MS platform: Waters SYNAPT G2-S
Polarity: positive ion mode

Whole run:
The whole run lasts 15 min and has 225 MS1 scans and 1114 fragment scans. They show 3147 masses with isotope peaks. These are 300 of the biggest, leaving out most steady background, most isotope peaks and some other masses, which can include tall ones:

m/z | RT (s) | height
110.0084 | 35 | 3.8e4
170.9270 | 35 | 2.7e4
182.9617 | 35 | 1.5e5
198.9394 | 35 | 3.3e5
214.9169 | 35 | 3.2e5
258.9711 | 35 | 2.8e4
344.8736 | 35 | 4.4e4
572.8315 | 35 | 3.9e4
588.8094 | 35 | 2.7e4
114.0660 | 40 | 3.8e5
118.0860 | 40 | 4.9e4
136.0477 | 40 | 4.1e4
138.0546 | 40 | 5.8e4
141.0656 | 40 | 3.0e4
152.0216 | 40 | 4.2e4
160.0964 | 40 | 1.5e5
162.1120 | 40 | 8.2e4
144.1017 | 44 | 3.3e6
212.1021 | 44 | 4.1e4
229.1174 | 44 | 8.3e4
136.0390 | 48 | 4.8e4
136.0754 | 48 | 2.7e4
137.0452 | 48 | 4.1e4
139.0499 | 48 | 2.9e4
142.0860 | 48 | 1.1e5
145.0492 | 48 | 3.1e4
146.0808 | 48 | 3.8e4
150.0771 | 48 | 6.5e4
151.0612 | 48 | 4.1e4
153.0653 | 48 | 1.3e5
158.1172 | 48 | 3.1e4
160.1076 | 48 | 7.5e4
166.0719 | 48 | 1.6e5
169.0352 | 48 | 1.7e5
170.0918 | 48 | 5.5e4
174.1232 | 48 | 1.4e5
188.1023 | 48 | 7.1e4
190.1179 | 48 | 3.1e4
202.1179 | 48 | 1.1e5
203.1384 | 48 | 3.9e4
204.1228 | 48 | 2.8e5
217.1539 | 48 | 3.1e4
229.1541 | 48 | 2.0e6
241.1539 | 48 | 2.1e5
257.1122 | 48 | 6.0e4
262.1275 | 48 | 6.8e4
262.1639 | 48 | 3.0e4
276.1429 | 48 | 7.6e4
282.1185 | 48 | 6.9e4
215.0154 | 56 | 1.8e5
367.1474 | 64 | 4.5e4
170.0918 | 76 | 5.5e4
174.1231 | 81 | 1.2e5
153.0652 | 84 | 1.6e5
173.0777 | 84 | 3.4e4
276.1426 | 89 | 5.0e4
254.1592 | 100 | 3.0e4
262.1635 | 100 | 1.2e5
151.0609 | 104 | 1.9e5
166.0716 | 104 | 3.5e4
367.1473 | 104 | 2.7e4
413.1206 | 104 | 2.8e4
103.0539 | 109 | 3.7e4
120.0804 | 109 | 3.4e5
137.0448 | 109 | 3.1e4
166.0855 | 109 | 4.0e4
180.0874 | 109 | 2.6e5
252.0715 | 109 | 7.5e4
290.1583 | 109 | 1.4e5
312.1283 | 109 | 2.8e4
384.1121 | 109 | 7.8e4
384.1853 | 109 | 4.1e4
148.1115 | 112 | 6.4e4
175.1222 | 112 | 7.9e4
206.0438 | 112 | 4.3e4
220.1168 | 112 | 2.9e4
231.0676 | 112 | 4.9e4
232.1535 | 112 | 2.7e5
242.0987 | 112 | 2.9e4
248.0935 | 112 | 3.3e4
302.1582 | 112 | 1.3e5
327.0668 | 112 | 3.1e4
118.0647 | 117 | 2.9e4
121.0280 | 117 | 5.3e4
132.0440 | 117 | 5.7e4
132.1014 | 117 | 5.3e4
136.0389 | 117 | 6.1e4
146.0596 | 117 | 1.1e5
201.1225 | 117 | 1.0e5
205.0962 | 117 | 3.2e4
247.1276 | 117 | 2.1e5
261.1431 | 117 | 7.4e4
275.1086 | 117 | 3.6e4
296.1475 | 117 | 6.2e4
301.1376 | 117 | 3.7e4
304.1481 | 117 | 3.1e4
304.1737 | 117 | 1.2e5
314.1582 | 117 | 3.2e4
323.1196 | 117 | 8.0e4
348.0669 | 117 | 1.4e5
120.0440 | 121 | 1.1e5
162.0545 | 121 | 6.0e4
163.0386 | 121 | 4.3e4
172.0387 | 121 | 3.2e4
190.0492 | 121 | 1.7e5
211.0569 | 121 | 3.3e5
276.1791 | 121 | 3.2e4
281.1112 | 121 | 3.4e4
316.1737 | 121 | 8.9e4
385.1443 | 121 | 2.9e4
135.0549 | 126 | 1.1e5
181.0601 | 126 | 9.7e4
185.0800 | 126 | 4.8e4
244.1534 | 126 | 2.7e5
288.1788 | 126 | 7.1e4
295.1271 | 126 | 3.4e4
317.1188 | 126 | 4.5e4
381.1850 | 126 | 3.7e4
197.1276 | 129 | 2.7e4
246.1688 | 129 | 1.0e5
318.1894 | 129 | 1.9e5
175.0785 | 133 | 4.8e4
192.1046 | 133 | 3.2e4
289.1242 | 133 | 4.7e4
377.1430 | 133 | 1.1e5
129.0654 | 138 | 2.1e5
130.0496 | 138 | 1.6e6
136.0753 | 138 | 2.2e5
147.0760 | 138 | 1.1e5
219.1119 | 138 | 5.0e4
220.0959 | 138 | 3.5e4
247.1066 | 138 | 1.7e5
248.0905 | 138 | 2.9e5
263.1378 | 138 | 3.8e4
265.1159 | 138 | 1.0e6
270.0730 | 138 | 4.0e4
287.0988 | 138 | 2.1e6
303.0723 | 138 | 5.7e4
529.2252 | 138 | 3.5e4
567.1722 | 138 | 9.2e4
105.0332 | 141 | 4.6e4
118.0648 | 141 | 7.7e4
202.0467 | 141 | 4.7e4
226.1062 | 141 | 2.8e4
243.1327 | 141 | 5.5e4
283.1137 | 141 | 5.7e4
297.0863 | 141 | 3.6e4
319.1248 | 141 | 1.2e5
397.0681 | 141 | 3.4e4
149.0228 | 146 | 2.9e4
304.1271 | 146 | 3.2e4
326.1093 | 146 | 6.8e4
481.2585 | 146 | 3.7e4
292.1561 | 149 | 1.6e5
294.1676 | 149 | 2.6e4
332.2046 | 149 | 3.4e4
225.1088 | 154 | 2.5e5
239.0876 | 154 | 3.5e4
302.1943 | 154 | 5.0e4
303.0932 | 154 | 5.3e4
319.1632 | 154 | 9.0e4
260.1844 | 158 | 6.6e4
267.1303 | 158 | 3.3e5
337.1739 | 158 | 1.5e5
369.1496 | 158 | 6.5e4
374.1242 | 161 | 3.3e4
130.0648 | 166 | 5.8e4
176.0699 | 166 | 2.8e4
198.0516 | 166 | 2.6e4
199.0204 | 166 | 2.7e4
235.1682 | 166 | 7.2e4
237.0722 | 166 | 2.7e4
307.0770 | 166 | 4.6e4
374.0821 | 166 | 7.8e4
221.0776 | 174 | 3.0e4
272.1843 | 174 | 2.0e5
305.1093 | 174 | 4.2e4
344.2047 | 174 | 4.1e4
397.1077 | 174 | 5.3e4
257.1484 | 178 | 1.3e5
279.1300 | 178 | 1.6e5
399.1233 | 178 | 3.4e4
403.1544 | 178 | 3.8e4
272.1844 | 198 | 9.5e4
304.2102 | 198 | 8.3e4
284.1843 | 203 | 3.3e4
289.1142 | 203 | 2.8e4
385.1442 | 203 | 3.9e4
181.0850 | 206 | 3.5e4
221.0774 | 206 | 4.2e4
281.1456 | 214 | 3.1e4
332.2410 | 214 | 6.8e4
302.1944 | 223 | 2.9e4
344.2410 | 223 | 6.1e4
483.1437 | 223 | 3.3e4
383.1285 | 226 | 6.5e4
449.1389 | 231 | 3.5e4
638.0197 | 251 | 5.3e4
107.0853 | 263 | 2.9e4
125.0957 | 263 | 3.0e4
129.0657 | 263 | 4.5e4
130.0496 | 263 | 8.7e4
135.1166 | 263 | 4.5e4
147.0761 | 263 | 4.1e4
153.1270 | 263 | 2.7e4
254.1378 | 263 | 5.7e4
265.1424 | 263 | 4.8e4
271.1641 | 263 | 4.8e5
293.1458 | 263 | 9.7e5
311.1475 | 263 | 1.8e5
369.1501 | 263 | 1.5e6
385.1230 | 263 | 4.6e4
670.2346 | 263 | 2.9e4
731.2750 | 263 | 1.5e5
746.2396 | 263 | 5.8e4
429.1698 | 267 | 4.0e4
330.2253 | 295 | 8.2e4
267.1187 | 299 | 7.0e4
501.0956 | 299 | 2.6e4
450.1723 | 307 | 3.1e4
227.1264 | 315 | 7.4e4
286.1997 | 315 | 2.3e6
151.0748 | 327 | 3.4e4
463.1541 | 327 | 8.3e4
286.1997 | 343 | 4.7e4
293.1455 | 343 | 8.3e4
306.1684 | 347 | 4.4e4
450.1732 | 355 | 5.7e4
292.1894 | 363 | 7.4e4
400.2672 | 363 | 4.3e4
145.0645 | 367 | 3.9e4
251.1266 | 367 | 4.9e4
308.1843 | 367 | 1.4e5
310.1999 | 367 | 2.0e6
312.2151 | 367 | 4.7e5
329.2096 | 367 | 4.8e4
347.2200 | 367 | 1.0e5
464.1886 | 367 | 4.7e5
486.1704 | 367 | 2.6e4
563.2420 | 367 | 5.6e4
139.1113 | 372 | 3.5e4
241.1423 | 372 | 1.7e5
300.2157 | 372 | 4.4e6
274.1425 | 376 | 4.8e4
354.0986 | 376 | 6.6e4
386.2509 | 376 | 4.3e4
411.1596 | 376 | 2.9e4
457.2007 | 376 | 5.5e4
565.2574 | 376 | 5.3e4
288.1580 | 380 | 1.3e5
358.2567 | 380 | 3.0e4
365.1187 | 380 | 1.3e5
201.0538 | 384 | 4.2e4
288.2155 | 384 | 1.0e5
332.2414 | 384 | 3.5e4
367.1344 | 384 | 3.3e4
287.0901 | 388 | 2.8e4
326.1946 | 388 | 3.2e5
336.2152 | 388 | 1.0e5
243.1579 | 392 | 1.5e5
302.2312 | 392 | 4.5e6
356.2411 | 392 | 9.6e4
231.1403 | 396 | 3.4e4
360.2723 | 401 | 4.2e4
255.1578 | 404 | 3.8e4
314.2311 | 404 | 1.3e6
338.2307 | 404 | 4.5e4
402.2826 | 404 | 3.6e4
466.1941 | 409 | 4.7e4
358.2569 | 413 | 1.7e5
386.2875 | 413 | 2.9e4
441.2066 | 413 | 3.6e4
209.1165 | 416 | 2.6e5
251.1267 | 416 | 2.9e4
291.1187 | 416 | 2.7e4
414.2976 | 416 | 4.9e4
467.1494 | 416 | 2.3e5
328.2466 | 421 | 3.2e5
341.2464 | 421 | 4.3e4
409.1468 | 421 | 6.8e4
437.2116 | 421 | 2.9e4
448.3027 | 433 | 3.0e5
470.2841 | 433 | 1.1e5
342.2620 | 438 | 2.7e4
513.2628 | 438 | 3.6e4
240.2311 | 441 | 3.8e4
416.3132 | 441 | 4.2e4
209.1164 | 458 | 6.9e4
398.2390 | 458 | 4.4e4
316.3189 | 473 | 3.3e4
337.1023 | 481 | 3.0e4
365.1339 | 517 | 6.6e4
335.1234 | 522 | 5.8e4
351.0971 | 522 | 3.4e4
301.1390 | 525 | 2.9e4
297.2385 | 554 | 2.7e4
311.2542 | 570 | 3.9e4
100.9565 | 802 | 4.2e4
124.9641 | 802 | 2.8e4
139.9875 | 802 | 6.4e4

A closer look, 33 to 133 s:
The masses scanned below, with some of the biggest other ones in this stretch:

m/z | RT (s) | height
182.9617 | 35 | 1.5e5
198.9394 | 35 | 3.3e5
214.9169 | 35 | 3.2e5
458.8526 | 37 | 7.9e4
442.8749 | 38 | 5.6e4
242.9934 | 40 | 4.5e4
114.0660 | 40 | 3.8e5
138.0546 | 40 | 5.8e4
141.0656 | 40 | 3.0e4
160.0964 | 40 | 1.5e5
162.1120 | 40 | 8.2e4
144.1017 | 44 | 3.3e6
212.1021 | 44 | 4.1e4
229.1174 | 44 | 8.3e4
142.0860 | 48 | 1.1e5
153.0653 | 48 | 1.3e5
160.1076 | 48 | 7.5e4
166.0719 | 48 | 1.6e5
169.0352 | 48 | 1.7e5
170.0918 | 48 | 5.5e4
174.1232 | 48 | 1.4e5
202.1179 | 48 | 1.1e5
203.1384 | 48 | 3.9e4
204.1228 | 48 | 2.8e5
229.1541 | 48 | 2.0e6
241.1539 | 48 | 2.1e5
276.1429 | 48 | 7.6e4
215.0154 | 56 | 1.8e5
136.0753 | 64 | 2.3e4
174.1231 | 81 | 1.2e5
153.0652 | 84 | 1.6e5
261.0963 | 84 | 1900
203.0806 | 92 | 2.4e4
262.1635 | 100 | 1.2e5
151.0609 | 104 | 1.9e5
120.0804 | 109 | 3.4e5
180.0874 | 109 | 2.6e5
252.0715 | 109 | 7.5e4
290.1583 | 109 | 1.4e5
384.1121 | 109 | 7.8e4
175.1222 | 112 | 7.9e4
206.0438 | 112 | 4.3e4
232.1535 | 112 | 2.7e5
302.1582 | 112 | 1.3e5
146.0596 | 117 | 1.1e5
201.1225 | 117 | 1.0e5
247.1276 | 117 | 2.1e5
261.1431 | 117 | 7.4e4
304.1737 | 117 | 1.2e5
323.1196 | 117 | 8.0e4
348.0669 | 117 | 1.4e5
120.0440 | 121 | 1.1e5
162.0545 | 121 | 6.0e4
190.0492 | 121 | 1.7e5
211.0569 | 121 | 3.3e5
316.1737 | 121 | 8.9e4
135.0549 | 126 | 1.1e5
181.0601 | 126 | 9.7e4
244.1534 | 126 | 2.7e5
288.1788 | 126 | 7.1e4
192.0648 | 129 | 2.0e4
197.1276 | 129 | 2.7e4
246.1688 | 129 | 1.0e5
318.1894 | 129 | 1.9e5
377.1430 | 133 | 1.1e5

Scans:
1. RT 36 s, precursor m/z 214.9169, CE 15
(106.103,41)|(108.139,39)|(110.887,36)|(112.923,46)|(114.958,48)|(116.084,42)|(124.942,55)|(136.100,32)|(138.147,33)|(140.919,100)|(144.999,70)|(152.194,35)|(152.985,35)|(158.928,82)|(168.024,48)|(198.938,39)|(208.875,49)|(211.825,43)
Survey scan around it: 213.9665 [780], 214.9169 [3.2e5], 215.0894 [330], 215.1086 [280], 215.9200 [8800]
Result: Likely inorganic or metal-containing ion. This scan alone may not settle the call. Estimated probability 0.78.

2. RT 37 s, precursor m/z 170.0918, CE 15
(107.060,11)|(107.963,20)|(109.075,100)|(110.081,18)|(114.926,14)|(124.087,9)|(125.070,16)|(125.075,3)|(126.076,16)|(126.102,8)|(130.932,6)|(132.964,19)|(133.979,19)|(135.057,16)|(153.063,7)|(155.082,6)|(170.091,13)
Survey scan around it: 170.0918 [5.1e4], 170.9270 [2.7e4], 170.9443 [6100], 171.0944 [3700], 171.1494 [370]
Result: Ion C7H12N3O2+, likely [M+H]+ of C7H11N3O2; structure open. This scan alone may not settle the call. Estimated probability 0.73.
Fragment ions:
- 170.091 C7H12N3O2+ precursor
- 135.057 C7H7N2O+
- 126.102 C6H12N3+
- 125.070 C6H9N2O+
- 124.087 C6H10N3+
- 109.075 C6H9N2+
- 107.060 C6H7N2+
Ranked candidates for C7H11N3O2 [M+H]+:
- 3-methylhistidine, Cn1cncc1CC(N)C(=O)O (0.09)
- 1-Methyl-L-histidine, Cn1cnc(CC(N)C(=O)O)c1 (0.06)
- Ipronidazole, CC(C)c1ncc([N+](=O)[O-])n1C (0.05)
- something else (0.80)

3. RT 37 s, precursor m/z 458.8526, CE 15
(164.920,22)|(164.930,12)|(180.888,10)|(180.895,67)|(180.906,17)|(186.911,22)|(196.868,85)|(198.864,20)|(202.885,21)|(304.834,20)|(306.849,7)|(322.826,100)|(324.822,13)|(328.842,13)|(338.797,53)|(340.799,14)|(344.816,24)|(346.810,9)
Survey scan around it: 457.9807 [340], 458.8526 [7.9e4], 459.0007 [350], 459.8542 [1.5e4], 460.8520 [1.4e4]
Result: Likely inorganic or metal-containing ion. Estimated probability 0.80.

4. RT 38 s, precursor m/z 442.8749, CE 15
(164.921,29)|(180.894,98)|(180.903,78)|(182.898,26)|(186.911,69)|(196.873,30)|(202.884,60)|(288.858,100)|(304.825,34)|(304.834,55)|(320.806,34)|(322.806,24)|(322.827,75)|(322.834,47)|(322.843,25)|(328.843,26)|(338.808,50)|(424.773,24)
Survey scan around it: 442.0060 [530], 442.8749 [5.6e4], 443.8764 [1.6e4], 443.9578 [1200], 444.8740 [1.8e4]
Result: Likely inorganic or metal-containing ion. This scan alone may not settle the call. Estimated probability 0.78.

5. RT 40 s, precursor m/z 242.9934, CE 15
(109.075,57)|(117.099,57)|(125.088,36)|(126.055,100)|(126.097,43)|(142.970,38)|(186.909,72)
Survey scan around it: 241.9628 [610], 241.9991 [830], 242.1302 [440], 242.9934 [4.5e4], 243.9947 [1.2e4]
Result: Likely inorganic or metal-containing ion. This scan alone may not settle the call. Estimated probability 0.78.

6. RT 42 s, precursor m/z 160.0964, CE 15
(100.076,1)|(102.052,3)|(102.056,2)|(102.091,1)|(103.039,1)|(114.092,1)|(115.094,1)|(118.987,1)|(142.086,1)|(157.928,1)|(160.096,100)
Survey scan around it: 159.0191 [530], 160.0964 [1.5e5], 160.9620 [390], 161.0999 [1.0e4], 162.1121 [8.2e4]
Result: Ion formula C7H14NO3+; adduct and structure open. Estimated probability 0.97.
Fragment ions:
- 160.096 C7H14NO3+ precursor
- 142.086 C7H12NO2+
- 114.092 C6H12NO+
- 103.039 C4H7O3+
- 102.091 C5H12NO+
- 102.056 C4H8NO2+
- 100.076 C5H10NO+
Ranked candidates for C7H13NO3 [M+H]+:
- 2-(ethylamino)-4-oxopentanoic acid, CCNC(CC(C)=O)C(=O)O (0.12)
- something else (0.88)

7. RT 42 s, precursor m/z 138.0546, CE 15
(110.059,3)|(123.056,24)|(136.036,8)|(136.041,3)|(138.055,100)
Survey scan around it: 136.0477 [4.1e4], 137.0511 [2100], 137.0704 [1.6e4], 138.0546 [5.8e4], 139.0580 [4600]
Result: Ion formula C7H8NO2+; adduct and structure open.

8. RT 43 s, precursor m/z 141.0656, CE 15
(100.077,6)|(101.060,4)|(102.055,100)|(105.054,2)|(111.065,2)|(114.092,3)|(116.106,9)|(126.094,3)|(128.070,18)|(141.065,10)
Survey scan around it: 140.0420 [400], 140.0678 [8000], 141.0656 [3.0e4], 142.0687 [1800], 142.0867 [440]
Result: Ion formula C6H9N2O2+; adduct and structure open. This scan alone may not settle the call. Estimated probability 0.91.
Fragment ions:
- 141.065 C6H9N2O2+ precursor
- 102.055 C4H8NO2+

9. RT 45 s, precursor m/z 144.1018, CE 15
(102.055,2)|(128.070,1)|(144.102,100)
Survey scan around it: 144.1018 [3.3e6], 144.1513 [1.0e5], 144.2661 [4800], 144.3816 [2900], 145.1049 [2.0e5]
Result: Best ion formula, uncertain: C7H14NO2+. Estimated probability 0.83.
Fragment ions:
- 144.102 C7H14NO2+ precursor
- 128.070 C6H10NO2+
- 102.055 C4H8NO2+

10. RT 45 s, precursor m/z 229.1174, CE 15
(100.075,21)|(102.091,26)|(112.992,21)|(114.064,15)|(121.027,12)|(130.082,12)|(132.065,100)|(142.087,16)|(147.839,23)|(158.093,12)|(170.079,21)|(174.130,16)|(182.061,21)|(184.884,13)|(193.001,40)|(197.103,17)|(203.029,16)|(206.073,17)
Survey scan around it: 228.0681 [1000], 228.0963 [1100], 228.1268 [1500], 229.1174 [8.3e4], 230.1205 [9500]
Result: Best ion formula, uncertain: C10H17N2O4+. This scan alone may not settle the call.

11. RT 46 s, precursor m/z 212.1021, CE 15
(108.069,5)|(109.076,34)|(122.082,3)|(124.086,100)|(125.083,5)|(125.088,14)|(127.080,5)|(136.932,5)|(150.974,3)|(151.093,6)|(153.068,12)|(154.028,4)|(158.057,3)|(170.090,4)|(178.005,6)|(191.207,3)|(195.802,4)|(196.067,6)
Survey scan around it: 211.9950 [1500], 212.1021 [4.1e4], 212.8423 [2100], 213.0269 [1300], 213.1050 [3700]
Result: Ion C9H14N3O3+, likely [M+H]+ of C9H13N3O3; structure open. Estimated probability 0.93. Likely class: Carboxylic acids and derivatives. This scan alone may not settle the call.
Fragment ions:
- 124.086 C6H10N3+
- 109.076 C6H9N2+

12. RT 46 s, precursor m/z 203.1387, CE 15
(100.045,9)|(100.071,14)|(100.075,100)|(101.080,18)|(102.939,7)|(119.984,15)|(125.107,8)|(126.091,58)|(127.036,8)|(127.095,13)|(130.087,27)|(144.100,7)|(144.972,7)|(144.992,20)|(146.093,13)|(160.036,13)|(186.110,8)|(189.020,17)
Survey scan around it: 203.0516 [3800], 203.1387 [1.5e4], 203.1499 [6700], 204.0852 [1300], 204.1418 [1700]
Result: Best ion formula, uncertain: C9H19N2O3+. Estimated probability 0.73. The spectrum may be mixed.
Fragment ions:
- 130.087 C6H12NO2+
- 126.091 C7H12NO+
- 125.107 C7H13N2+
- 100.075 C5H10NO+

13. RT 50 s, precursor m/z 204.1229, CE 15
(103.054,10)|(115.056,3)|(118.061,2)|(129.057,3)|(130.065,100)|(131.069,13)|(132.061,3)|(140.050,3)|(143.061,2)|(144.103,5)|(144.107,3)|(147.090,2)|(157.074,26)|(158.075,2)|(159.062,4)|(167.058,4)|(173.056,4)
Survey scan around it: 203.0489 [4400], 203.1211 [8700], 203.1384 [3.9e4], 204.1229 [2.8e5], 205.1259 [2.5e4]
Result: Best ion formula, uncertain: C9H18NO4+.

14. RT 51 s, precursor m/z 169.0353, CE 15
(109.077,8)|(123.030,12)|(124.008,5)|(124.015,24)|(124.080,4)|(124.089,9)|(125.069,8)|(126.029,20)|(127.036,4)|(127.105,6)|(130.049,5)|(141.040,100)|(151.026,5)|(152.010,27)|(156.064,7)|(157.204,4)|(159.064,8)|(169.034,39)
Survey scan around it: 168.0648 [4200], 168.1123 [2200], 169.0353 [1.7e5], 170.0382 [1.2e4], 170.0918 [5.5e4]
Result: Likely Uric acid, O=c1[nH]c(=O)c2[nH]c(O)nc2[nH]1 (C5H4N4O3, [M+H]+). Estimated probability 0.71.
Fragment ions:
- 169.034 C5H5N4O3+ precursor
- 151.026 C5H3N4O2+
- 141.040 C4H5N4O2+
- 126.029 C4H4N3O2+
- 124.015 C4H2N3O2+
- 123.030 C4H3N4O+
Ranked candidates for C5H4N4O3 [M+H]+:
- Uric acid, O=c1[nH]c(=O)c2[nH]c(O)nc2[nH]1 (0.71)
- something else (0.29)

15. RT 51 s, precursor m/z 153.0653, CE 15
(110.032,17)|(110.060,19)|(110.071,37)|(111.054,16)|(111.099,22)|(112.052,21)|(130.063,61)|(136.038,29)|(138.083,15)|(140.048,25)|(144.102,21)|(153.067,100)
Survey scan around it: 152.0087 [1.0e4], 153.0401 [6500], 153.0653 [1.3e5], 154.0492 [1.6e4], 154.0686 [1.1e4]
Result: This mass peaks at the same time as that of scan 2, and the two masses fit one molecule, C7H11N3O2, as [M+H]+ there and [M+H-NH3]+ here. That would make the ion C7H9N2O2+.

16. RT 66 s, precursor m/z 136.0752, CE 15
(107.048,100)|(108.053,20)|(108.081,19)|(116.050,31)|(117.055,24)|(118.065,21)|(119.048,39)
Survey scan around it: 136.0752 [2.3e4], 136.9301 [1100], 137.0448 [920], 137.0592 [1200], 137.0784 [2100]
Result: Ion formula C8H10NO+; adduct and structure open. Estimated probability 0.91.
Fragment ions:
- 118.065 C8H8N+
- 108.081 C7H10N+
- 107.048 C7H7O+

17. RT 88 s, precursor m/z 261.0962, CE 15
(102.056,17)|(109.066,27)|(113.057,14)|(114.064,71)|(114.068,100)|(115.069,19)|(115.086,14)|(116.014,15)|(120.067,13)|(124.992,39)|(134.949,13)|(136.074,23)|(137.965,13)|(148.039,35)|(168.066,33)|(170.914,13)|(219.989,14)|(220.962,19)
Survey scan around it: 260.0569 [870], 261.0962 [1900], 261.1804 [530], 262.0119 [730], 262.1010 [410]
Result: Small ions: 115.086 C5H11N2O+, 102.056 C4H8NO2+. The spectrum may be mixed.

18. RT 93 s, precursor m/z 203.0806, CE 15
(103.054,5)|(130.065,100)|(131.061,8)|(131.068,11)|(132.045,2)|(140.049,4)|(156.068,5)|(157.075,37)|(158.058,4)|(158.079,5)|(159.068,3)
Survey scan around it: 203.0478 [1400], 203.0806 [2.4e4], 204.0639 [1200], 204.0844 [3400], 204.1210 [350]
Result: Ion C11H11N2O2+, likely [M+H]+ of C11H10N2O2; structure open. Estimated probability 0.89.
Fragment ions:
- 157.075 C10H9N2+
- 140.049 C10H6N+
- 131.061 C8H7N2+
- 130.065 C9H8N+
- 103.054 C8H7+
Ranked candidates for C11H10N2O2 [M+H]+:
- Imino-tryptophan, N=C(Cc1c[nH]c2ccccc12)C(=O)O (0.09)
- 2-(1H-1,4-benzodiazepin-3-yl)acetic acid, O=C(O)CC1=CNc2ccccc2C=N1 (0.03)
- something else (0.88)

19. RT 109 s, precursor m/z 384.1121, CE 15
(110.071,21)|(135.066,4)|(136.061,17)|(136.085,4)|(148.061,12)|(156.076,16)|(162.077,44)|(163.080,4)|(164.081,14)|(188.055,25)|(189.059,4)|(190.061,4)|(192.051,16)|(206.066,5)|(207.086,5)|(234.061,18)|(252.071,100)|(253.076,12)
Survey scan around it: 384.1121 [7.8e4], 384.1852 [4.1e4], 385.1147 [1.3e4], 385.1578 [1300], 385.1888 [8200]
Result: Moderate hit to S-N6-succinyladenosine, C(=O)(O)CC(Nc1ncnc2c1ncn2C1OC(CO)C(O)C1O)C(=O)O; C14H17N5O8 as [M+H]+. The formula is firmer than the structure. Class: Nucleosides, nucleotides, and analogues > Purine nucleosides.

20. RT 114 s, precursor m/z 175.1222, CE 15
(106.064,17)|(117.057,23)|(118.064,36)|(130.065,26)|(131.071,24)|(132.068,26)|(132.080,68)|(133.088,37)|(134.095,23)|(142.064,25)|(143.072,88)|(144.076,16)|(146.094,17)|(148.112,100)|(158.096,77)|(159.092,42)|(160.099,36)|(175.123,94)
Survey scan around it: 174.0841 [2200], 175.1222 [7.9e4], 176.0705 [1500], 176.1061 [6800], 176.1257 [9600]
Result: Ion C11H15N2+, likely [M+H]+ of C11H14N2; structure open. Estimated probability 0.85.
Fragment ions:
- 175.123 C11H15N2+ precursor
- 159.092 C10H11N2+
- 158.096 C11H12N+
- 148.112 C10H14N+
- 132.080 C9H10N+
- 130.065 C9H8N+
- 118.064 C8H8N+
- 106.064 C7H8N+

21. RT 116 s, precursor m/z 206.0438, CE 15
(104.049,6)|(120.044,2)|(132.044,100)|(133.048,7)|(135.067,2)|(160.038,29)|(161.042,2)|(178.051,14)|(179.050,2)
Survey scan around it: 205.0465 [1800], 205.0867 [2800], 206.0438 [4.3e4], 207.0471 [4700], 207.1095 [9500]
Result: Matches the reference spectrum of xanthurenic acid. Formula C10H7NO4, ion [M+H]+, structure O=C(O)c1cc(O)c2cccc(O)c2n1. Belongs to Quinolines and derivatives.
Fragment ions:
- 178.051 C9H8NO3+
- 160.038 C9H6NO2+
- 132.044 C8H6NO+
- 104.049 C7H6N+

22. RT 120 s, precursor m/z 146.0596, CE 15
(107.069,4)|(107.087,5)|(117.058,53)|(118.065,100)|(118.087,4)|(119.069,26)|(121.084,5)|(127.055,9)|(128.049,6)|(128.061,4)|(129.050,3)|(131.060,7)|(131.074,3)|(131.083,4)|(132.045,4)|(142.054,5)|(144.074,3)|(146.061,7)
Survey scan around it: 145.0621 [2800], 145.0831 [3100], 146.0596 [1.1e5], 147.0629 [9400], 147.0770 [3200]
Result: Ion formula C9H8NO+; adduct and structure open. May be an in-source fragment. Estimated probability 0.97.
Fragment ions:
- 146.061 C9H8NO+ precursor
- 132.045 C8H6NO+
- 128.049 C9H6N+
- 118.065 C8H8N+

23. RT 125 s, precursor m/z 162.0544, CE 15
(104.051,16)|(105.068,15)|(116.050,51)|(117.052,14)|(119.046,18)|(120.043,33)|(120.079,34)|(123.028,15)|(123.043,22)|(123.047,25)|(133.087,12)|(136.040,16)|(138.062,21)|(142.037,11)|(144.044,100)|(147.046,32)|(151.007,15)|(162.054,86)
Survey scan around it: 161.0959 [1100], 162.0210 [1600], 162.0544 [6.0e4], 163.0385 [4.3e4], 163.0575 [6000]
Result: Ion formula C9H8NO2+; adduct and structure open. May be an in-source fragment. Estimated probability 0.92.
Fragment ions:
- 162.054 C9H8NO2+ precursor
- 144.044 C9H6NO+
- 136.040 C7H6NO2+
- 123.043 C7H7O2+
- 120.043 C7H6NO+
- 116.050 C8H6N+
- 104.051 C7H6N+

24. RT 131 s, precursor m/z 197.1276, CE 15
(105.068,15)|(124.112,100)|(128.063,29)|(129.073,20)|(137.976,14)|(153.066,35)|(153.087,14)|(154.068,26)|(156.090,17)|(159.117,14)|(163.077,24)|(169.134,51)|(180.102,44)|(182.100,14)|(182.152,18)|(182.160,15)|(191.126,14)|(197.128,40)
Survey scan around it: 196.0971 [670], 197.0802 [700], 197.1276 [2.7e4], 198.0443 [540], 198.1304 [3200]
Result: Best ion formula, uncertain: C10H17N2O2+.

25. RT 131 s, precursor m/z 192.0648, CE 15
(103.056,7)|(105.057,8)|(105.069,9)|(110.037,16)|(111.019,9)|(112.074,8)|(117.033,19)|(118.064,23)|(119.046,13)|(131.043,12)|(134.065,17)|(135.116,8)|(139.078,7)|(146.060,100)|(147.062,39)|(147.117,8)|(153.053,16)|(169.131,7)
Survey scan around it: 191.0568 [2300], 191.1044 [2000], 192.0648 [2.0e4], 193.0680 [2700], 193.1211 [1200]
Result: Ion formula C10H10NO3+; adduct and structure open. Estimated probability 0.96.
Fragment ions:
- 146.060 C9H8NO+
- 118.064 C8H8N+
- 117.033 C8H5O+
- 105.069 C8H9+

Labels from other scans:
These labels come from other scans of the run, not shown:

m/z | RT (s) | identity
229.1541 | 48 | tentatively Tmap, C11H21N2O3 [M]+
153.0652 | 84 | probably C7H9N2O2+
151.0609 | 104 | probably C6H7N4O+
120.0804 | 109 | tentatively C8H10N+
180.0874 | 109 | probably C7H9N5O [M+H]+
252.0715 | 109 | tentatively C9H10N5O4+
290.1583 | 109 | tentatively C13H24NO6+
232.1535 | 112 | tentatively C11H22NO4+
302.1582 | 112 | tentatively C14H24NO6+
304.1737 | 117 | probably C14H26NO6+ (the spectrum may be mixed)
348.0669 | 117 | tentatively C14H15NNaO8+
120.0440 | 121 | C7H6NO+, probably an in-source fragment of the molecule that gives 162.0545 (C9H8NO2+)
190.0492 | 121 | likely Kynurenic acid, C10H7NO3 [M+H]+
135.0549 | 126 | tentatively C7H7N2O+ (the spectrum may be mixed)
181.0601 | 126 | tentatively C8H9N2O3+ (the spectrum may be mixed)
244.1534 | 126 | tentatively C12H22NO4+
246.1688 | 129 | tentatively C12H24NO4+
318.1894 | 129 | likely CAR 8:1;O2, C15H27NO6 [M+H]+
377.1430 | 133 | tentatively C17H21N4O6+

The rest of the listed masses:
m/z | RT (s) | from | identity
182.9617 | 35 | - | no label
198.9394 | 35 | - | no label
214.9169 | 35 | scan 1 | probably an inorganic or metal-containing ion
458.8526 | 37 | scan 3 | probably an inorganic or metal-containing ion
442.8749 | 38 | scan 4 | probably an inorganic or metal-containing ion
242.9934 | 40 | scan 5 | probably an inorganic or metal-containing ion
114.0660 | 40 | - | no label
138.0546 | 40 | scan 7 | probably C7H8NO2+
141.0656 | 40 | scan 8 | probably C6H9N2O2+
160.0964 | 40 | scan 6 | C7H14NO3+
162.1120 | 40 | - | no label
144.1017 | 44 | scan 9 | tentatively C7H14NO2+
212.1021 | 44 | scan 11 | probably C9H13N3O3 [M+H]+
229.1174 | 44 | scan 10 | tentatively C10H17N2O4+
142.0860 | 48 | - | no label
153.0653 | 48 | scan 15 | tentatively C7H9N2O2+ (the spectrum may be mixed)
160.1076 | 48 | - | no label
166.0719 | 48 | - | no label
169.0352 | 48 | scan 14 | likely Uric acid, C5H4N4O3 [M+H]+
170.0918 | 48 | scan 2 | probably C7H11N3O2 [M+H]+
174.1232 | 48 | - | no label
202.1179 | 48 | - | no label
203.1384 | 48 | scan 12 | tentatively C9H19N2O3+ (the spectrum may be mixed)
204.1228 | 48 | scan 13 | tentatively C9H18NO4+
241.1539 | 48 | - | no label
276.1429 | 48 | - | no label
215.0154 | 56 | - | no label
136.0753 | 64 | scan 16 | C8H10NO+
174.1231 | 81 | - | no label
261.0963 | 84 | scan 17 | no label
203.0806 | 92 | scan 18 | probably C11H10N2O2 [M+H]+
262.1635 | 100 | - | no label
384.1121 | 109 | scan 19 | tentatively S-N6-succinyladenosine or an isomer, C14H17N5O8 [M+H]+
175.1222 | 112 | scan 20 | probably C11H14N2 [M+H]+
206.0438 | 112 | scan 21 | putatively xanthurenic acid, C10H7NO4 [M+H]+
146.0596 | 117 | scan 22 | probably C9H8NO+
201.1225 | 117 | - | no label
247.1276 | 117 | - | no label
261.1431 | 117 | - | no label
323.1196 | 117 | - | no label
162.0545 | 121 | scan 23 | C9H8NO2+
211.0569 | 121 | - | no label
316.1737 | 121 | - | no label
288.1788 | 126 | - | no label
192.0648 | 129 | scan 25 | C10H10NO3+
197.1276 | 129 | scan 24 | tentatively C10H17N2O2+